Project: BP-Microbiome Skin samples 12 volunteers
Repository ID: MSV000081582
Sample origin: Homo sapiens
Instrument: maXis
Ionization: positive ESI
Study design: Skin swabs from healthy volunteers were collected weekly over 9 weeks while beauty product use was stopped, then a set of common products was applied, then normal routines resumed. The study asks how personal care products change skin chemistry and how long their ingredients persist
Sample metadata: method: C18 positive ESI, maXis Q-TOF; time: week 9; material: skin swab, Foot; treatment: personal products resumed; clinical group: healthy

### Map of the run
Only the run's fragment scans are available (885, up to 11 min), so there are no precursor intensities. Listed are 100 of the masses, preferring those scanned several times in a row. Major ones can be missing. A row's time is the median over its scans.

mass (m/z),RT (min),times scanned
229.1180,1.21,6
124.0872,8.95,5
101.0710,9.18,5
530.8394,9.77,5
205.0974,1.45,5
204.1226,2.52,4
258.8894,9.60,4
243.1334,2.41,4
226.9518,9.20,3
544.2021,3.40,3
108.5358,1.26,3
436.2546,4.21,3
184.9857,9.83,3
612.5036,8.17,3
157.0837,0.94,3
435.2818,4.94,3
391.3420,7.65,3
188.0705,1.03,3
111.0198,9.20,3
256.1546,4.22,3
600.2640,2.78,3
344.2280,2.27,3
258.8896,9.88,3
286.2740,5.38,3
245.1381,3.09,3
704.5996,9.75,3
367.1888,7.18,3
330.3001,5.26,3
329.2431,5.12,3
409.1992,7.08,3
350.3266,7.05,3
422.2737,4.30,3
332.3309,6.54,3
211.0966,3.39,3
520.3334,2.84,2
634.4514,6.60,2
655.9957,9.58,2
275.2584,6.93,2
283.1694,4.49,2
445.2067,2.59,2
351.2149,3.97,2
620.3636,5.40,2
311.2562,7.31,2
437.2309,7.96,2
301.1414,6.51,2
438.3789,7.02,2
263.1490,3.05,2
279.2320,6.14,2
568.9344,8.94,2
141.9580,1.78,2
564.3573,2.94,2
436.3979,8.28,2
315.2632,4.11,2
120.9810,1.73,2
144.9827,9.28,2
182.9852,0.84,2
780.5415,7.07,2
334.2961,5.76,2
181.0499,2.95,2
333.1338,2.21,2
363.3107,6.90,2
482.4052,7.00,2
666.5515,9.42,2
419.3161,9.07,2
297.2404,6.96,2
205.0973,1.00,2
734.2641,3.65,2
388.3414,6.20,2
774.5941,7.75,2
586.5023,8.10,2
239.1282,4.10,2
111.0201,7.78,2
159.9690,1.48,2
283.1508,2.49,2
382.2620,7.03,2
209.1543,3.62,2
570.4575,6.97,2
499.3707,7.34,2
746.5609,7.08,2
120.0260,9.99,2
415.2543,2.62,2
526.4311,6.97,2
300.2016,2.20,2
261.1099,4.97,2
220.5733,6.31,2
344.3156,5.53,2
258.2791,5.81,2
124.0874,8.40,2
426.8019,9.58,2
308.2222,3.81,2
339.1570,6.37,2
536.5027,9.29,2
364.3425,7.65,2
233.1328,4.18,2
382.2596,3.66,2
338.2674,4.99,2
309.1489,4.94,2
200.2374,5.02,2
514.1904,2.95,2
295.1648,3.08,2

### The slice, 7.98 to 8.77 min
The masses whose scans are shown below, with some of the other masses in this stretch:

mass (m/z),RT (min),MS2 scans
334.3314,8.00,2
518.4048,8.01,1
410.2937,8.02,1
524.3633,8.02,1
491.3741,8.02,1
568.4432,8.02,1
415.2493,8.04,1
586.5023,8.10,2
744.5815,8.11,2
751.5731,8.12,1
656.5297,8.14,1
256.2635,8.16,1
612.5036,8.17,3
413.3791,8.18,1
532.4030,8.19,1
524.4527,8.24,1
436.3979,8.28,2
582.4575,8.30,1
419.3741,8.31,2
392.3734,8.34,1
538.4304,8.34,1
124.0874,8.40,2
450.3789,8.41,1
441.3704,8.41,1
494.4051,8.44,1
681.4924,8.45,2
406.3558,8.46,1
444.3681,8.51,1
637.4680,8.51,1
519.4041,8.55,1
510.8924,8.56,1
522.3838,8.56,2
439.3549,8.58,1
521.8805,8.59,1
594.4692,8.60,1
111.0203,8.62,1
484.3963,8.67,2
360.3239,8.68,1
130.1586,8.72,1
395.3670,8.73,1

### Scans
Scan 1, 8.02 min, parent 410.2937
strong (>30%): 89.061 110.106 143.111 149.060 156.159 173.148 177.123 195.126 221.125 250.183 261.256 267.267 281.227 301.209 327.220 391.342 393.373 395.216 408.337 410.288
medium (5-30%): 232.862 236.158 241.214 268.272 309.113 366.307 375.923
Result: Tentative composition C23H40NO5+. This scan alone may not settle the call. Much of the strong signal is not assigned to this ion.

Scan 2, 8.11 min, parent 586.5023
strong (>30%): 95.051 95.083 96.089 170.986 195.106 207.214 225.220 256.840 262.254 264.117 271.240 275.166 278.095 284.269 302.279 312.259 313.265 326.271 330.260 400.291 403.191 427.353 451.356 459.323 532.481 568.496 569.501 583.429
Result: Tentative composition C34H68NO6+. Much of the strong signal is not assigned to this ion.

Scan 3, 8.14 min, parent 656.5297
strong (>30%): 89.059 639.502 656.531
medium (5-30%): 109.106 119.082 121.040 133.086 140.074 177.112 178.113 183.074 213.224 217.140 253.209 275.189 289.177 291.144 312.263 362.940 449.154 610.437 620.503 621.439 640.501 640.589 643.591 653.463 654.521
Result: The ion is C34H74NO10+. This scan alone may not settle the call. Much of the strong signal is not assigned to this ion.

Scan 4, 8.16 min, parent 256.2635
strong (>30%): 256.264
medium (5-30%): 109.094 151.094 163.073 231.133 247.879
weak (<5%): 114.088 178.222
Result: The ion is C16H34NO+. This scan alone may not settle the call.

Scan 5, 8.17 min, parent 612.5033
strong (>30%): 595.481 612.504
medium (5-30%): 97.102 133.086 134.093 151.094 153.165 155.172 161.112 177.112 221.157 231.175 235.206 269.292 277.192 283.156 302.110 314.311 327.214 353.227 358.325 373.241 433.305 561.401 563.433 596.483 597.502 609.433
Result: Tentative composition C32H70NO9+.

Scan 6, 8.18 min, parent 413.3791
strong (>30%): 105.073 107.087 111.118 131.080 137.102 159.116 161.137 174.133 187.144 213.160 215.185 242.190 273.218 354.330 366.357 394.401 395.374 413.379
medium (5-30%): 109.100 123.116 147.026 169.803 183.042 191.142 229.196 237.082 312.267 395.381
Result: Tentative composition C29H49O+. Much of the strong signal is not assigned to this ion.

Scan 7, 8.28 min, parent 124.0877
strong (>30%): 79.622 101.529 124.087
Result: The ion is C6H10N3+. This scan alone may not settle the call.

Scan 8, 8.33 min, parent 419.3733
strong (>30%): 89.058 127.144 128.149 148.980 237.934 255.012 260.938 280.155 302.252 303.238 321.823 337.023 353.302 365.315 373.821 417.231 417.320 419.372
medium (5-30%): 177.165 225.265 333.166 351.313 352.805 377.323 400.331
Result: The ion is C24H51O5+. This ion alone may not settle the call. Much of the strong signal is not assigned to this ion.

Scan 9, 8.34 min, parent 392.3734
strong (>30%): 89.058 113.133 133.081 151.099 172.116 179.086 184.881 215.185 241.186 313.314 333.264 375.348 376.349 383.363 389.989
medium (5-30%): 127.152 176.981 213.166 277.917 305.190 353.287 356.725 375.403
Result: Tentative composition C22H50NO4+. This scan alone may not settle the call. Much of the strong signal is not assigned to this ion.

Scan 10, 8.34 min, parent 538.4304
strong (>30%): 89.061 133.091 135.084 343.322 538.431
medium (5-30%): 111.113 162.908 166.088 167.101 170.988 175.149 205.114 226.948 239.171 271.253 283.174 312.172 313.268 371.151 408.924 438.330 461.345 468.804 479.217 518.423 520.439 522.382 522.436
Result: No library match. Formula: undetermined. Losses from the precursor: HF to 518.423. By mass alone: 89.061 C4H9O2+. Possible markers: 89.061 (polyethylene glycol unit).

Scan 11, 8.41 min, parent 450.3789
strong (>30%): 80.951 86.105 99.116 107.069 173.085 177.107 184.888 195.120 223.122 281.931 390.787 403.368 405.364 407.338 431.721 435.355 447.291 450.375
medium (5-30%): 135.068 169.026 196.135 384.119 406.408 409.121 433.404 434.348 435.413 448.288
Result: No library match. Formula: undetermined. By mass alone: 107.069 C4H11O3+, 99.116 C7H15+.

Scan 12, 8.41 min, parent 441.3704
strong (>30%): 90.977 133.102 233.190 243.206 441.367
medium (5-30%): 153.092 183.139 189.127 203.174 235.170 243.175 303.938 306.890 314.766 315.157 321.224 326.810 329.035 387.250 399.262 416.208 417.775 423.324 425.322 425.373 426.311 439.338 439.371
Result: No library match. Formula candidates: C25H49N2O4+ 0.09.

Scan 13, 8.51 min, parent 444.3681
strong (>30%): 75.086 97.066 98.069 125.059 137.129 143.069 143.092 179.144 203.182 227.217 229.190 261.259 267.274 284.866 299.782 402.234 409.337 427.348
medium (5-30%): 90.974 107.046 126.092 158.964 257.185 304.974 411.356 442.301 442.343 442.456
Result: Tentative composition C25H50NO5+. This scan alone may not settle the call. Much of the strong signal is not assigned to this ion.

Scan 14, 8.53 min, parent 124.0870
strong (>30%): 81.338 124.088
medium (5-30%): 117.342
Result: The ion is C6H10N3+. This scan alone may not settle the call.

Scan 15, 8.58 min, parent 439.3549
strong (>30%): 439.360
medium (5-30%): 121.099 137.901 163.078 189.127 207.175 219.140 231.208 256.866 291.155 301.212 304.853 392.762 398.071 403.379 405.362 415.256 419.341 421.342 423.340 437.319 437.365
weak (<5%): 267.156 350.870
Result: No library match. Formula: undetermined. Losses from the precursor: H2O to 421.342, HCl to 403.379.

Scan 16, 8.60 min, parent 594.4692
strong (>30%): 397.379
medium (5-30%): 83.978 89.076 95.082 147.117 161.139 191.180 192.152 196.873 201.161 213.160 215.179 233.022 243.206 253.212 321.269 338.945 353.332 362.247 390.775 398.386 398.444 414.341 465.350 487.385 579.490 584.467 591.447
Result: Tentative composition C35H64NO6+. This scan alone may not settle the call.

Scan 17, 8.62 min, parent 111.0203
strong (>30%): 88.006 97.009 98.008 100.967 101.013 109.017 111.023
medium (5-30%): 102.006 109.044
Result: Tentative composition C2H8O3P+. This scan alone may not settle the call. Much of the strong signal is not assigned to this ion.

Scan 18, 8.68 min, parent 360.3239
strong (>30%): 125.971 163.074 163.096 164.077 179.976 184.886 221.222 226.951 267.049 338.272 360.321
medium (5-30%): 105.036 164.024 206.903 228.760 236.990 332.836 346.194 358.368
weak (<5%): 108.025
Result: Tentative composition C22H43NNaO+. This ion alone may not settle the call. Much of the strong signal is not assigned to this ion.

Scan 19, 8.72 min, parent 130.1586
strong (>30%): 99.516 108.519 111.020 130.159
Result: Tentative composition C8H20N+. This scan alone may not settle the call. Much of the strong signal is not assigned to this ion.

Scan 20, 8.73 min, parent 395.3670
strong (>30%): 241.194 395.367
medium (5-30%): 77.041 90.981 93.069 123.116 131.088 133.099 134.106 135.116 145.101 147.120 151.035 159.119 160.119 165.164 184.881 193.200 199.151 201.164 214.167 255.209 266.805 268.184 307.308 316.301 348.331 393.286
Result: Tentative composition C29H47+. This scan alone may not settle the call. Much of the strong signal is not assigned to this ion.

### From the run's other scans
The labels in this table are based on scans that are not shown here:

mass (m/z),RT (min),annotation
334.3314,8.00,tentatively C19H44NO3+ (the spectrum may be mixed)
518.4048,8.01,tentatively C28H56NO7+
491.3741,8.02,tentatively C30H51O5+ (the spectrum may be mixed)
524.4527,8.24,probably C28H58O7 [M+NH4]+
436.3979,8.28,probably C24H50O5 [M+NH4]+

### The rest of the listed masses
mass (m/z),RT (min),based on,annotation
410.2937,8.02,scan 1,tentatively C23H40NO5+ (the spectrum may be mixed)
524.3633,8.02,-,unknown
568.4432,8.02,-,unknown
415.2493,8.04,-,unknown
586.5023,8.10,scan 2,tentatively C34H68NO6+ (the spectrum may be mixed)
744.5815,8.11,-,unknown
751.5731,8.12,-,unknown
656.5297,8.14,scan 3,probably C34H74NO10+ (the spectrum may be mixed)
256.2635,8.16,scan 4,probably C16H34NO+
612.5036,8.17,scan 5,tentatively C32H70NO9+
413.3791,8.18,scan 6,tentatively C29H49O+ (the spectrum may be mixed)
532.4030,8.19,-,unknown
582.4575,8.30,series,"probably an ethoxylated polymer, one of a series with steps of C2H4O"
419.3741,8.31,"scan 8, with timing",probably [M+H]+ of the molecule that gives 436.3979 (C24H50O5)
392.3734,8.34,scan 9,tentatively C22H50NO4+ (the spectrum may be mixed)
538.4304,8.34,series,"probably an ethoxylated polymer, one of a series with steps of C2H4O"
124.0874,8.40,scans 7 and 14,probably C6H10N3+
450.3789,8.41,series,"probably an ethoxylated polymer, one of a series with steps of C2H4O"
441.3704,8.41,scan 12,unknown
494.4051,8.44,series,"probably an ethoxylated polymer, one of a series with steps of C2H4O"
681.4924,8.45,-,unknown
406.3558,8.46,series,"probably an ethoxylated polymer, one of a series with steps of C2H4O"
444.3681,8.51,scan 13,tentatively C25H50NO5+ (the spectrum may be mixed)
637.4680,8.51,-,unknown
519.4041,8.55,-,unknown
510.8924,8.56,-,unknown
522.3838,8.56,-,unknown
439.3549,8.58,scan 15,unknown
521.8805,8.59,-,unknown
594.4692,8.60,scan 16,tentatively C35H64NO6+
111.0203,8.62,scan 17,tentatively C2H8O3P+ (the spectrum may be mixed)
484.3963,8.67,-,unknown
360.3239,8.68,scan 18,tentatively C22H43NNaO+ (the spectrum may be mixed)
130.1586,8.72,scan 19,tentatively C8H20N+ (the spectrum may be mixed)
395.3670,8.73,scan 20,tentatively C29H47+ (the spectrum may be mixed)

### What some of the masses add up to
- At 8.28 min, 2 masses probably come from one molecule, C24H50O5: 436.3979 [M+NH4]+ and 419.3741 [M+H]+.